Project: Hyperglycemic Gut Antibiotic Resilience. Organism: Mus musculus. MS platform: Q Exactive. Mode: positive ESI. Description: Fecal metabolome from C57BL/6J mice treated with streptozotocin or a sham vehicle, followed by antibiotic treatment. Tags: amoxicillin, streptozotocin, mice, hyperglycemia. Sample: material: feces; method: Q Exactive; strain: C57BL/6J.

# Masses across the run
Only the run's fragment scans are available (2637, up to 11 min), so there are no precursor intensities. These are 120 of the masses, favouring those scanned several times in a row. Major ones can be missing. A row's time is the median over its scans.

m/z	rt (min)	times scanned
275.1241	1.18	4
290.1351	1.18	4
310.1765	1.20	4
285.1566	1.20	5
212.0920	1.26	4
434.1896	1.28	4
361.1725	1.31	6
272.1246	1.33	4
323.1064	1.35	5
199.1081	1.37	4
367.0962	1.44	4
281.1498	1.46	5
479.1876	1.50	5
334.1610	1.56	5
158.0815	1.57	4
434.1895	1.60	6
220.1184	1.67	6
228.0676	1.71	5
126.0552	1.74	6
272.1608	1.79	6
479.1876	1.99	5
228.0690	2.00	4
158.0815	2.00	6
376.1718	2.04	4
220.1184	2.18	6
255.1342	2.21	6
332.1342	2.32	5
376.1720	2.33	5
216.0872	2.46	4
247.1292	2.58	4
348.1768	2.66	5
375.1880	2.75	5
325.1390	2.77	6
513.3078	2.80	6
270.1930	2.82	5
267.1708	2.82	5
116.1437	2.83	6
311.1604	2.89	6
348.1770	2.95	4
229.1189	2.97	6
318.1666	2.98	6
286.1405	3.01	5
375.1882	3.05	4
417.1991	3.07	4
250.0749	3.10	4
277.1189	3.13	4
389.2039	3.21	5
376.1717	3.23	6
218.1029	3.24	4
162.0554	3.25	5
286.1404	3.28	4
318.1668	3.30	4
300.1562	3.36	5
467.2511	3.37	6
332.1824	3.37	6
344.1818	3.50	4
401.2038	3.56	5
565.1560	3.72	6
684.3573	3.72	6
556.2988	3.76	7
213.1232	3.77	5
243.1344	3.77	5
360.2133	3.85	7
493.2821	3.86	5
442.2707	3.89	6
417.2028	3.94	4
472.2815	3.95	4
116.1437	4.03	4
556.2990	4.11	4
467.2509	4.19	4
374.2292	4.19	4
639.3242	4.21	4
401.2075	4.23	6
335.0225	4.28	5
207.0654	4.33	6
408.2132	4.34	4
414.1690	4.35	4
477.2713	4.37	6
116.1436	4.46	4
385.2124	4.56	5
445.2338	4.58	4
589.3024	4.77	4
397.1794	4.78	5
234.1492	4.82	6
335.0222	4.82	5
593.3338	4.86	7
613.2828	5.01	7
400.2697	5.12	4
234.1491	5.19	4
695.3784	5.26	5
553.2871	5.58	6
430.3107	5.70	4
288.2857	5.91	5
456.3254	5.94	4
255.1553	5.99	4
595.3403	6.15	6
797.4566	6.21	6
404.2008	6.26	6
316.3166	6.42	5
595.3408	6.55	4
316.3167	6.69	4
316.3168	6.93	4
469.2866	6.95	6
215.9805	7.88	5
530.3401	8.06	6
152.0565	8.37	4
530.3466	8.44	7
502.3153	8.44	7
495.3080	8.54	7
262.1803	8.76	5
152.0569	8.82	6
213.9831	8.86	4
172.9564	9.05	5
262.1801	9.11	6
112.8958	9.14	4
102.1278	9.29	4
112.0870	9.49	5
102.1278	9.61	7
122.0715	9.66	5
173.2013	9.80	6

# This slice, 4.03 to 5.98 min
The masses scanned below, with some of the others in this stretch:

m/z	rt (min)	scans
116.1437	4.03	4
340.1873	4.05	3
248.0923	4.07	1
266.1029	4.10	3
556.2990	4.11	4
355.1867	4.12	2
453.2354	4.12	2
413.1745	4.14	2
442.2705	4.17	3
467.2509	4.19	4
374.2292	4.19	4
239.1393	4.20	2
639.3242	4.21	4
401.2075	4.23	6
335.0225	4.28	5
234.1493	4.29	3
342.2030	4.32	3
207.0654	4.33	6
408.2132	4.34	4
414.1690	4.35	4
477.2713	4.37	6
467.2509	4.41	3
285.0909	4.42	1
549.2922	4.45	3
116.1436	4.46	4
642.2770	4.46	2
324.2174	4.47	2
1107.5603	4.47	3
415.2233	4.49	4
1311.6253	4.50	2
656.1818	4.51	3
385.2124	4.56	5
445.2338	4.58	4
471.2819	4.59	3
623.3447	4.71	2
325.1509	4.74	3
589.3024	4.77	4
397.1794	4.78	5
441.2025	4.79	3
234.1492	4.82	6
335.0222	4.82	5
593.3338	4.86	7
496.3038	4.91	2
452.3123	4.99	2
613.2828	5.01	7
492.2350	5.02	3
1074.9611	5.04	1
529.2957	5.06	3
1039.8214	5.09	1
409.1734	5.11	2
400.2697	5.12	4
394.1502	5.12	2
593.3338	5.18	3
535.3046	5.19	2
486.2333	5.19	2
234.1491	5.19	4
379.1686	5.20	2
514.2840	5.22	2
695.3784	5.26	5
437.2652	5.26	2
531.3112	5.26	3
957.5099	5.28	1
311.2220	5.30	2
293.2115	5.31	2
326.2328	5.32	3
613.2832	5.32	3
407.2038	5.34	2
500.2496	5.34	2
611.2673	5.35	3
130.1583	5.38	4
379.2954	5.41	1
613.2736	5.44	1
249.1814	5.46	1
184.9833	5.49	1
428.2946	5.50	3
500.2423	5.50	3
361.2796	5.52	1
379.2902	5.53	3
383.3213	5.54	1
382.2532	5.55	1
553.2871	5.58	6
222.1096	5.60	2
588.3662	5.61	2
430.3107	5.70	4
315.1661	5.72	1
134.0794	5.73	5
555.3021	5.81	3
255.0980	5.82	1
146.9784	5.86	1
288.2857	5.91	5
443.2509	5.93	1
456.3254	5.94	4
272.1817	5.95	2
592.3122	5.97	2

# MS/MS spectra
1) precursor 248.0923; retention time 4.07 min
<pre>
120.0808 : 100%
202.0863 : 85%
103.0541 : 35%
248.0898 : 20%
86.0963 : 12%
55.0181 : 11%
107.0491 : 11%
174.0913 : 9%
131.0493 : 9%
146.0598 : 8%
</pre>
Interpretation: [M+H-H2O]+ of C13H15NO5; best candidate, uncertain: N-succinyl-phenylalanine, O=C(O)CCC(=O)NC(Cc1ccccc1)C(=O)O.
Peak formulas, by exact mass: 55.0181 C3H3O+; 103.0541 C8H7+; 107.0491 C7H7O+; 120.0808 C8H10N+; 131.0493 C9H7O+; 146.0598 C9H8NO+; 174.0913 C11H12NO+; 202.0863 C12H12NO2+; 248.0898 precursor
Candidates, with the chance of each: N-succinyl-phenylalanine, O=C(O)CCC(=O)NC(Cc1ccccc1)C(=O)O as [M+H-H2O]+ 0.52; 2-(2,5-dioxopyrrolidin-1-yl)-3-phenylpropanoic acid, O=C(O)C(Cc1ccccc1)N1C(=O)CCC1=O as [M+H]+ 0.10; none of these 0.38

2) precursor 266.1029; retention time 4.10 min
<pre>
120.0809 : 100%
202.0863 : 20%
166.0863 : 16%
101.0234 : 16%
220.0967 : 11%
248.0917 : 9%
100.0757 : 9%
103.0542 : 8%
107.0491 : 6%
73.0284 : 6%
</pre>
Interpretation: Appears at about the same time as scan 1, and together they fit one molecule, C13H15NO5, as [M+H-H2O]+ there and [M+H]+ here. [M+H]+ of C13H15NO5, probably N-succinyl-phenylalanine, O=C(O)CCC(=O)NC(Cc1ccccc1)C(=O)O.
Peak formulas, by exact mass: 73.0284 C3H5O2+; 100.0757 C5H10NO+; 101.0234 C4H5O3+; 103.0542 C8H7+; 107.0491 C7H7O+; 120.0809 C8H10N+ phenylalanine immonium; 166.0863 C9H12NO2+; 202.0863 C12H12NO2+; 220.0967 C12H14NO3+; 248.0917 C13H14NO4+
Candidates for C13H15NO5 [M+H]+, with the chance of each: N-succinyl-phenylalanine, O=C(O)CCC(=O)NC(Cc1ccccc1)C(=O)O 0.73; none of these 0.27

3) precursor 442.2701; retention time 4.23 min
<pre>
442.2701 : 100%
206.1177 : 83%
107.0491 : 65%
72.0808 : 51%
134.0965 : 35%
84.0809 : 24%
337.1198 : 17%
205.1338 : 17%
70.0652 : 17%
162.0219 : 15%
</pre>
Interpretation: Likely formula C25H35N3O4 ([M+H]+, ion C25H36N3O4+). Likely class: Phenols.
Peak formulas, by exact mass: 70.0652 C4H8N+; 72.0808 C4H10N+; 84.0809 C5H10N+; 107.0491 C7H7O+; 134.0965 C9H12N+; 205.1338 C12H17N2O+; 206.1177 C12H16NO2+; 442.2701 precursor
Candidates for C25H35N3O4 [M+H]+, with the chance of each: NCCCCN(CCCNC(=O)CCc1ccc(O)cc1)C(=O)CCc1ccc(O)cc1 (in silico) 0.17; O=C(CCc1ccc(O)cc1)NCCCCNCCCNC(=O)CCc1ccc(O)cc1 (in silico) 0.03; none of these 0.80

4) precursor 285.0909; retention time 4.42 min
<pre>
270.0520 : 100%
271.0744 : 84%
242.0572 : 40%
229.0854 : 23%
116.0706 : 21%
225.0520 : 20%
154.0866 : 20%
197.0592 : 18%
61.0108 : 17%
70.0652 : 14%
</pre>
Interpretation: Likely formula C12H16N2O4S ([M+H]+, ion C12H17N2O4S+). A better scan would help confirm this.
Peak formulas, by exact mass: 61.0108 C2H5S+; 70.0652 C4H8N+; 116.0706 C5H10NO2+; 154.0866 C8H12NO2+; 197.0592 C5H13N2O4S+; 271.0744 C11H15N2O4S+
Candidates for C12H16N2O4S [M+H]+, with the chance of each: COC(=O)c1ccc(NC(CCSC)C(=O)O)cn1 (in silico) 0.19; none of these 0.81

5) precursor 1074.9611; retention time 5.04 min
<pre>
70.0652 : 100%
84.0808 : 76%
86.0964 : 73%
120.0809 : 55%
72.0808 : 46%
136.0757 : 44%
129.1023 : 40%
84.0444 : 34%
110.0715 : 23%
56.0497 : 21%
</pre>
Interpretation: Low-mass fragments fit 136.0757 C8H10NO+, 129.1023 C6H13N2O+, 120.0809 C8H10N+, 110.0715 C5H8N3+, 86.0964 C5H12N+, 84.0808 C5H10N+, 84.0444 C4H6NO+, 72.0808 C4H10N+, 70.0652 C4H8N+, 56.0497 C3H6N+.

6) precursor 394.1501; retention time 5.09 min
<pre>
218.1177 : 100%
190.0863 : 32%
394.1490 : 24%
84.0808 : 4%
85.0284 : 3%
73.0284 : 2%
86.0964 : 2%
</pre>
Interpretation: Ion formula C19H24NO8+; adduct and structure open.
Peak formulas, by exact mass: 84.0808 C5H10N+; 190.0863 C11H12NO2+; 218.1177 C13H16NO2+; 394.1490 precursor

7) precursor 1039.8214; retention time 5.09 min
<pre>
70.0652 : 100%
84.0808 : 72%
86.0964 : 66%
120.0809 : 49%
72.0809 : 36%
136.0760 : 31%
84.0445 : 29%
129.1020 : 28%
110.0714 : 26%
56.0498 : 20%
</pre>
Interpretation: Low-mass fragments fit 136.0760 C8H10NO+, 129.1020 C6H13N2O+, 120.0809 C8H10N+, 110.0714 C5H8N3+, 86.0964 C5H12N+, 84.0808 C5H10N+, 84.0445 C4H6NO+, 72.0809 C4H10N+, 70.0652 C4H8N+, 56.0498 C3H6N+.

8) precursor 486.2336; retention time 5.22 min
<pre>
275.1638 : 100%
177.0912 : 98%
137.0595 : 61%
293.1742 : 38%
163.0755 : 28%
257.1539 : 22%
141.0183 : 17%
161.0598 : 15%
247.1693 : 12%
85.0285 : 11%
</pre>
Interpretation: Likely formula C23H32O10 ([M+NH4]+, ion C23H36NO10+).
Peak formulas, by exact mass: 85.0285 C4H5O2+; 137.0595 C8H9O2+; 141.0183 C6H5O4+; 161.0598 C10H9O2+; 163.0755 C10H11O2+; 177.0912 C11H13O2+; 247.1693 C16H23O2+; 257.1539 C17H21O2+; 275.1638 C17H23O3+; 293.1742 C17H25O4+

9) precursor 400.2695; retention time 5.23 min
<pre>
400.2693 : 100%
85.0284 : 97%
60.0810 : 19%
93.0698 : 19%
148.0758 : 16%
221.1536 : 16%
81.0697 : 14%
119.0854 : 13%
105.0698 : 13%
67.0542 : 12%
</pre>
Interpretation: CAR 14:2;O2, C21H37NO6, [M+H]+; acylcarnitine by its class-specific fragments.
Peak formulas, by exact mass: 60.0810 C3H10N+; 67.0542 C5H7+; 81.0697 C6H9+; 85.0284 C4H5O2+; 93.0698 C7H9+; 105.0698 C8H9+; 119.0854 C9H11+; 148.0758 C9H10NO+; 221.1536 C14H21O2+; 400.2693 precursor

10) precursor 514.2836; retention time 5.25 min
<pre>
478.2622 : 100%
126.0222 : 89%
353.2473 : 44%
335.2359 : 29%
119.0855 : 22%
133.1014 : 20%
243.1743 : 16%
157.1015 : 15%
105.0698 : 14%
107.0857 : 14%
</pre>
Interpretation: Level 3: related to the [M+H]+ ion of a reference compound, CC(CCC(=O)NCCS(=O)(=O)O)C1CCC2C3C=CC4CC(=O)CCC4(C)C3CC(O)C12C, with +H2O (+18.0106 Da). Ion formula C26H44NO7S+. Probably water added: a hydrated form, or a less dehydrated ion of the same compound; the site is not known. The link is tentative.
Peak formulas, by exact mass: 105.0698 C8H9+; 107.0857 C8H11+; 119.0855 C9H11+; 126.0222 C2H8NO3S+; 133.1014 C10H13+; 157.1015 C12H13+; 243.1743 C17H23O+; 335.2359 C24H31O+; 353.2473 C24H33O2+; 478.2622 C26H40NO5S+

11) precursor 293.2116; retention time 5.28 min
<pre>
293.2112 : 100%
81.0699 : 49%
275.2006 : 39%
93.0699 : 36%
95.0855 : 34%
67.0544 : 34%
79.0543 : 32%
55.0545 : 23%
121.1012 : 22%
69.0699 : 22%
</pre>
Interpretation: Ion formula C18H29O3+; adduct and structure open. Likely class: Fatty Acyls.
Peak formulas, by exact mass: 55.0545 C4H7+; 67.0544 C5H7+; 69.0699 C5H9+; 79.0543 C6H7+; 81.0699 C6H9+; 93.0699 C7H9+; 95.0855 C7H11+; 121.1012 C9H13+; 275.2006 C18H27O2+; 293.2112 precursor

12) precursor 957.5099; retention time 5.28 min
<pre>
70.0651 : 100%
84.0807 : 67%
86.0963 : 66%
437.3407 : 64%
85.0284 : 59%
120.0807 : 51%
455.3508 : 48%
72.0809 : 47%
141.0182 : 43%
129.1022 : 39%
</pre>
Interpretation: Low-mass fragments fit 141.0182 C6H5O4+, 129.1022 C6H13N2O+, 120.0807 C8H10N+, 86.0963 C5H12N+, 85.0284 C4H5O2+, 84.0807 C5H10N+, 72.0809 C4H10N+, 70.0651 C4H8N+.

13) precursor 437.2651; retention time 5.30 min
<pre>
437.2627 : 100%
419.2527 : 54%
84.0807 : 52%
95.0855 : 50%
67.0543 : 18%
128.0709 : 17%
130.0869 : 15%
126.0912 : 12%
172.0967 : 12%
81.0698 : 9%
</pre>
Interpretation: Ion formula probably C23H37N2O6+.
Peak formulas, by exact mass: 67.0543 C5H7+; 81.0698 C6H9+; 84.0807 C5H10N+; 95.0855 C7H11+; 126.0912 C7H12NO+; 128.0709 C6H10NO2+; 130.0869 C6H12NO2+; 172.0967 C8H14NO3+; 419.2527 C23H35N2O5+; 437.2627 precursor

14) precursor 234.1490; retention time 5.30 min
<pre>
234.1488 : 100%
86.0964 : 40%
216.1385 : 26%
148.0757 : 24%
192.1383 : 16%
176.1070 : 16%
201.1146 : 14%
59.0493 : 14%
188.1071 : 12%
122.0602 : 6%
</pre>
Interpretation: Ion formula C14H20NO2+; adduct and structure open.
Peak formulas, by exact mass: 59.0493 C3H7O+; 86.0964 C5H12N+; 122.0602 C7H8NO+; 148.0757 C9H10NO+; 176.1070 C11H14NO+; 188.1071 C12H14NO+; 192.1383 C12H18NO+; 201.1146 C13H15NO+•; 216.1385 C14H18NO+; 234.1488 precursor

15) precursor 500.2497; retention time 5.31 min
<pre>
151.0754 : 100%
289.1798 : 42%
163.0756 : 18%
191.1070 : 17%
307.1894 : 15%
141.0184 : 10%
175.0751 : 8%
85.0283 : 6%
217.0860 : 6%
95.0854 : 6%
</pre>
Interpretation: Likely formula C24H34O10 ([M+NH4]+, ion C24H38NO10+).
Peak formulas, by exact mass: 85.0283 C4H5O2+; 95.0854 C7H11+; 141.0184 C6H5O4+; 151.0754 C9H11O2+; 163.0756 C10H11O2+; 175.0751 C11H11O2+; 191.1070 C12H15O2+; 217.0860 C13H13O3+; 289.1798 C18H25O3+; 307.1894 C18H27O4+

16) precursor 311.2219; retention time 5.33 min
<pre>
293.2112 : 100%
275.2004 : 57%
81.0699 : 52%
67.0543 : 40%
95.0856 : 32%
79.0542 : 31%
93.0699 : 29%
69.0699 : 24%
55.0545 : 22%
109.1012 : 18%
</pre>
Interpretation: Ion formula C18H31O4+; adduct and structure open. Likely class: Fatty Acyls.
Peak formulas, by exact mass: 55.0545 C4H7+; 67.0543 C5H7+; 69.0699 C5H9+; 79.0542 C6H7+; 81.0699 C6H9+; 93.0699 C7H9+; 95.0856 C7H11+; 109.1012 C8H13+; 275.2004 C18H27O2+; 293.2112 C18H29O3+

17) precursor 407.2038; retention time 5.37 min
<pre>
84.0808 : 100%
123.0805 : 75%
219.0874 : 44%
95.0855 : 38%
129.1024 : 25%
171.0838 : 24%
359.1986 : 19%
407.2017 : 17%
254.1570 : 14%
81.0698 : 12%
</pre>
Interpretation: Likely formula C18H34N2O4S2 ([M+H]+, ion C18H35N2O4S2+).
Peak formulas, by exact mass: 81.0698 C6H9+; 84.0808 C5H10N+; 95.0855 C7H11+; 123.0805 C8H11O+; 129.1024 C6H13N2O+; 171.0838 C9H15OS+; 219.0874 C10H19OS2+; 254.1570 C14H24NOS+; 359.1986 C17H31N2O4S+; 407.2017 precursor
Candidates for C18H34N2O4S2 [M+H]+, with the chance of each: CSCCC(CCCCC(=O)NCCCCC(NC(C)=O)C(=O)O)SC (in silico) 0.12; none of these 0.88

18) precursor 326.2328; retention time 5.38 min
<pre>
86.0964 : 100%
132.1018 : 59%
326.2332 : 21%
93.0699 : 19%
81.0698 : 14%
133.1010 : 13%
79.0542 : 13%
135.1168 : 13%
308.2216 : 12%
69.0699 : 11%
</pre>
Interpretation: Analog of 3-hydroxylauroyl leucine (CCCCCCCCCC(O)CC(=O)NC(CC(C)C)C(=O)O); mass difference -4.0313, -H4. Formula C18H31NO4, [M+H]+. Likely change: four fewer hydrogens (two more double bonds or rings). The formula is firmer than the structure.
Peak formulas, by exact mass: 69.0699 C5H9+; 79.0542 C6H7+; 81.0698 C6H9+; 86.0964 C5H12N+; 93.0699 C7H9+; 132.1018 C6H14NO2+; 308.2216 C18H30NO3+; 326.2332 precursor

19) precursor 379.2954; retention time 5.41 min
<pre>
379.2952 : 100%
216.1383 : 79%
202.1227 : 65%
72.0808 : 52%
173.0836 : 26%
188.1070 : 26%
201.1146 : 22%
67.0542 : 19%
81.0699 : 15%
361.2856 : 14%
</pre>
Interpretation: Ion formula probably C22H39N2O3+. A better scan would help confirm this.
Peak formulas, by exact mass: 67.0542 C5H7+; 72.0808 C4H10N+; 81.0699 C6H9+; 173.0836 C11H11NO+•; 188.1070 C12H14NO+; 201.1146 C13H15NO+•; 202.1227 C13H16NO+; 361.2856 C22H37N2O2+; 379.2952 precursor

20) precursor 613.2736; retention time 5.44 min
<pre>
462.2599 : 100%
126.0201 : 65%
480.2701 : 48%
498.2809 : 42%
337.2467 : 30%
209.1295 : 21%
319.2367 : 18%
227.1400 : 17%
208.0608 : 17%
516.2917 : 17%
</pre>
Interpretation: Likely formula C26H43NO10S2 ([M+NH4]+, ion C26H47N2O10S2+). The selected precursor is its M+2 isotope peak.

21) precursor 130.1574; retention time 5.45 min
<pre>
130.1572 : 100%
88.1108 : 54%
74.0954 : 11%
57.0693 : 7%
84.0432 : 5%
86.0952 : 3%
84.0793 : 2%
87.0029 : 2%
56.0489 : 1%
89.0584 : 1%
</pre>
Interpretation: Losses from the precursor: C3H6 to 88.1108, C4H8 to 74.0954. Low-mass fragments fit 57.0693 C4H9+.

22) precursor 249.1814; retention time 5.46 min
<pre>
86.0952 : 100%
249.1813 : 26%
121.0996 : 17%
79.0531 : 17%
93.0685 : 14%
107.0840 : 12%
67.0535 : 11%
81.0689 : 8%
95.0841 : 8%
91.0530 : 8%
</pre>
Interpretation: Ion formula probably C11H25N2O4+. This spectrum alone may not be enough to confirm it.

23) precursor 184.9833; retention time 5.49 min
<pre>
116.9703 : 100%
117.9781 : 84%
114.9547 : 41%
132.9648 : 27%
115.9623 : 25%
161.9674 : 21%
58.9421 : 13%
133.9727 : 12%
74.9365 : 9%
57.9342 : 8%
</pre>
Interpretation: Likely inorganic or metal-containing ion.

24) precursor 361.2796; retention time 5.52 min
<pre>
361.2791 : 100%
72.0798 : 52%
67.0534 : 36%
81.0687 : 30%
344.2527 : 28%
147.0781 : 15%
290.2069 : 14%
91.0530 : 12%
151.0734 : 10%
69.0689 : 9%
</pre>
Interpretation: Losses from the precursor: NH3 to 344.2527.

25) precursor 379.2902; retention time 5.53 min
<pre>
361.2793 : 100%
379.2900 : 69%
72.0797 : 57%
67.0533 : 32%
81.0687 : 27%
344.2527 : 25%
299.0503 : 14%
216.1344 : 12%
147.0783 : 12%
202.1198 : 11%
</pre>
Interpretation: Losses from the precursor: H2O to 361.2793, H2O + NH3 to 344.2527.

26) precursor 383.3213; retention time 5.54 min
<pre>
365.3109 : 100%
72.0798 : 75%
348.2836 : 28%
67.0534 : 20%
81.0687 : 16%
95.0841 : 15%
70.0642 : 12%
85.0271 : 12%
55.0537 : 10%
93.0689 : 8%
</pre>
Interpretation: Losses from the precursor: H2O to 365.3109, H2O + NH3 to 348.2836. Low-mass fragments fit 55.0537 C4H7+.

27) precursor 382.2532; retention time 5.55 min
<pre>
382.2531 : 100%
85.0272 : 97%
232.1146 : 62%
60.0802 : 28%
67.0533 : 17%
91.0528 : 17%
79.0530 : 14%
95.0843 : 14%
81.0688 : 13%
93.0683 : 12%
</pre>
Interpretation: Unknown.

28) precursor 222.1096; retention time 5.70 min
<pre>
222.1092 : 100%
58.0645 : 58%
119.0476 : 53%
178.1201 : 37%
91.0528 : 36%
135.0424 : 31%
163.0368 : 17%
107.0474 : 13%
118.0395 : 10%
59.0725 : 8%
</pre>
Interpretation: Losses from the precursor: CO2 to 178.1201, C3H9N to 163.0368.

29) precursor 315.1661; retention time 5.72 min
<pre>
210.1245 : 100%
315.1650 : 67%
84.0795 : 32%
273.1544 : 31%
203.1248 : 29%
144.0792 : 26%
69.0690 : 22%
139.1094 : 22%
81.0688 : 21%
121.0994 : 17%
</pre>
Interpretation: Ion formula probably C13H23N4O5+. This spectrum alone may not be enough to confirm it.

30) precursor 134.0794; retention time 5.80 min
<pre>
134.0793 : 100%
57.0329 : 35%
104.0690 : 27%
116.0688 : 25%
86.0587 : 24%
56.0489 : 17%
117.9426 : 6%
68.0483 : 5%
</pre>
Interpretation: Losses from the precursor: H2O to 116.0688, CH2O to 104.0690. Low-mass fragments fit 57.0329 C3H5O+, 56.0489 C3H6N+.

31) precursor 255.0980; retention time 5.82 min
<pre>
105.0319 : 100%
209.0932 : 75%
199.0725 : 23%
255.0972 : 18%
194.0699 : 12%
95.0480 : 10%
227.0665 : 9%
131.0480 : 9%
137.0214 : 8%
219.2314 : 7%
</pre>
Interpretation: Losses from the precursor: CH2O2 to 209.0932.

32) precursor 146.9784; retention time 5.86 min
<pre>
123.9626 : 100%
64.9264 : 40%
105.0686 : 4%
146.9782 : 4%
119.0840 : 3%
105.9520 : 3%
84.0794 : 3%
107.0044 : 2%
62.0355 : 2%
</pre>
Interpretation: Probably not a sample metabolite as such: magnesium adduct ion, MgC2H4N2O2Cl+.

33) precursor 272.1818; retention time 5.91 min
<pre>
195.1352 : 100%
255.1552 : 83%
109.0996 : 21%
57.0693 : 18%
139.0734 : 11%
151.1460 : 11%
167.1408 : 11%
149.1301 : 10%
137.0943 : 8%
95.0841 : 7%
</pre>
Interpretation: Losses from the precursor: NH3 to 255.1552. Low-mass fragments fit 57.0693 C4H9+.

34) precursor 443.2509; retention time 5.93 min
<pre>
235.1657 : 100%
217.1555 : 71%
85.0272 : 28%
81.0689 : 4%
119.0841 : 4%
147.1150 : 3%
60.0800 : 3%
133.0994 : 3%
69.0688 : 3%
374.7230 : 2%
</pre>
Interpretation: Tentative formulas, best first: C20H35N4O7+, score 0.08.

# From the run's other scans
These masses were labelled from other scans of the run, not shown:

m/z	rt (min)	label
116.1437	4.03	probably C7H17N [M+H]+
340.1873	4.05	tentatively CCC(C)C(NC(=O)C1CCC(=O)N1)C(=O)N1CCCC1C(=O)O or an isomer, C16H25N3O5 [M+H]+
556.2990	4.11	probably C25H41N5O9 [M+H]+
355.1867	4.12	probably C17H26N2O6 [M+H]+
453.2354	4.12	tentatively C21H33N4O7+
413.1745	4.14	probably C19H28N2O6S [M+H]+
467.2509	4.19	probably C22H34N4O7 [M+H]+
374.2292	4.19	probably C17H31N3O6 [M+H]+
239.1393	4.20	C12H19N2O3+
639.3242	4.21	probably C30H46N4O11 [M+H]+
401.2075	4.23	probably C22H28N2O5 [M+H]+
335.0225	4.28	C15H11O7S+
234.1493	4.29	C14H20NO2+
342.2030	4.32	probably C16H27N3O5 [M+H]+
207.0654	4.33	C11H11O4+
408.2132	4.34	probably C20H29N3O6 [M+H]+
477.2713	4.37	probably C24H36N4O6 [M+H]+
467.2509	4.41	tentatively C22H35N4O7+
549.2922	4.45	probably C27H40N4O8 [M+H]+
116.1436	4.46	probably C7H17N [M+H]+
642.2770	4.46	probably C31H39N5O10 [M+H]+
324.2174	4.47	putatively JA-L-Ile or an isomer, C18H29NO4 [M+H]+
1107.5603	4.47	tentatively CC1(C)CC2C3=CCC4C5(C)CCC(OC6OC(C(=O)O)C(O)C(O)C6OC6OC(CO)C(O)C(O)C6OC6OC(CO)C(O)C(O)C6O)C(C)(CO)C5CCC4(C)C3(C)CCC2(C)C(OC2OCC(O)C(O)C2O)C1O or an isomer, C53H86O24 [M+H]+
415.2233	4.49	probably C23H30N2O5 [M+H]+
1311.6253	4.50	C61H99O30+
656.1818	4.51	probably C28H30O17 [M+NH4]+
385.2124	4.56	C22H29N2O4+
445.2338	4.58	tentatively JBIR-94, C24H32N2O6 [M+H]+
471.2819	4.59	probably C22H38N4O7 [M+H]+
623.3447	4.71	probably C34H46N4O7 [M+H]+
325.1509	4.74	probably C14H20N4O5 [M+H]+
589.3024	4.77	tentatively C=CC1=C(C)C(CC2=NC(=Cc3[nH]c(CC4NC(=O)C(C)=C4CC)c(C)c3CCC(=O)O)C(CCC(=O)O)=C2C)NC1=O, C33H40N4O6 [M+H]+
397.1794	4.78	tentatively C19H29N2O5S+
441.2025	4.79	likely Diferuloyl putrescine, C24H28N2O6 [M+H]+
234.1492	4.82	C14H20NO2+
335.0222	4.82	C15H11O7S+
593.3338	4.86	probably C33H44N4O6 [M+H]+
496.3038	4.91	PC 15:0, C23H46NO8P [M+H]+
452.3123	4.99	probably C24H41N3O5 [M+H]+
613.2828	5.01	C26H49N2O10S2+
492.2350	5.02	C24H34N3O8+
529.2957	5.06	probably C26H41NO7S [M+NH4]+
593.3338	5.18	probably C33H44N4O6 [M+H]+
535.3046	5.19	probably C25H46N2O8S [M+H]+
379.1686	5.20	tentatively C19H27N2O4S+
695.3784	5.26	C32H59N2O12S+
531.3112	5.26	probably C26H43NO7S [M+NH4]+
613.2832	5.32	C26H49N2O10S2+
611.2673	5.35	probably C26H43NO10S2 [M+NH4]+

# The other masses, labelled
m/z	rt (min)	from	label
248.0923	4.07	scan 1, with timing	probably [M+H-H2O]+ of the molecule that gives 266.1029 (likely N-succinyl-phenylalanine)
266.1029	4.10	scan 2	likely N-succinyl-phenylalanine, C13H15NO5 [M+H]+
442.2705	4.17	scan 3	probably C25H35N3O4 [M+H]+
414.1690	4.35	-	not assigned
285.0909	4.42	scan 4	probably C12H16N2O4S [M+H]+
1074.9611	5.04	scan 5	not assigned
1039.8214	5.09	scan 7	not assigned
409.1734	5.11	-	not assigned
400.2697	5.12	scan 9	CAR 14:2;O2, C21H37NO6 [M+H]+
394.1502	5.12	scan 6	C19H24NO8+
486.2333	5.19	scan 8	probably C23H32O10 [M+NH4]+
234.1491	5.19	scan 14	C14H20NO2+
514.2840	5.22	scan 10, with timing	probably [M+H]+ of the molecule that gives 531.3112 (C26H43NO7S)
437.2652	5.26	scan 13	tentatively C23H37N2O6+
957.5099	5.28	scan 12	not assigned
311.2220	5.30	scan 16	C18H31O4+
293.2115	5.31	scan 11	C18H29O3+
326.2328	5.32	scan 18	probably C18H31NO4 [M+H]+
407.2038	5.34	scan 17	probably C18H34N2O4S2 [M+H]+
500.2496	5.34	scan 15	probably C24H34O10 [M+NH4]+
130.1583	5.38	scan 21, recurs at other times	not assigned (perhaps background, or a peak's tail)
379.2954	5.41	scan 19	tentatively C22H39N2O3+
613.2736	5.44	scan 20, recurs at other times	perhaps an isotope peak of C26H47N2O10S2+ (perhaps background, or a peak's tail)
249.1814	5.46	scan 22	tentatively C11H25N2O4+
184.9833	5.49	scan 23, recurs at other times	probably an inorganic or metal-containing ion (perhaps background, or a peak's tail)
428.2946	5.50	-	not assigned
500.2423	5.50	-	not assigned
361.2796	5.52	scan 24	not assigned
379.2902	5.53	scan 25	not assigned
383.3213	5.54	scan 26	not assigned
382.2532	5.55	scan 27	not assigned
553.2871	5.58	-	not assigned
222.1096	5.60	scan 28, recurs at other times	not assigned (perhaps background, or a peak's tail)
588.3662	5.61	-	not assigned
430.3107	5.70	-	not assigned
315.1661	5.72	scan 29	tentatively C13H23N4O5+
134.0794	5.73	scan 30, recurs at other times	not assigned (perhaps background, or a peak's tail)
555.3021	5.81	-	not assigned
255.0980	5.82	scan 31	not assigned
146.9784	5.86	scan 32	probably a magnesium adduct ion
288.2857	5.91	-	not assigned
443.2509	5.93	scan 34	not assigned
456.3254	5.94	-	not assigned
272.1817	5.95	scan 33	not assigned
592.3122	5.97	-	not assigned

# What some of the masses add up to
- At 4.10 min, 2 masses probably come from one molecule, likely N-succinyl-phenylalanine (C13H15NO5): 266.1029 [M+H]+ and 248.0923 [M+H-H2O]+.
- At 5.26 min, 2 masses probably come from one molecule, C26H43NO7S: 531.3112 [M+NH4]+ and 514.2840 [M+H]+.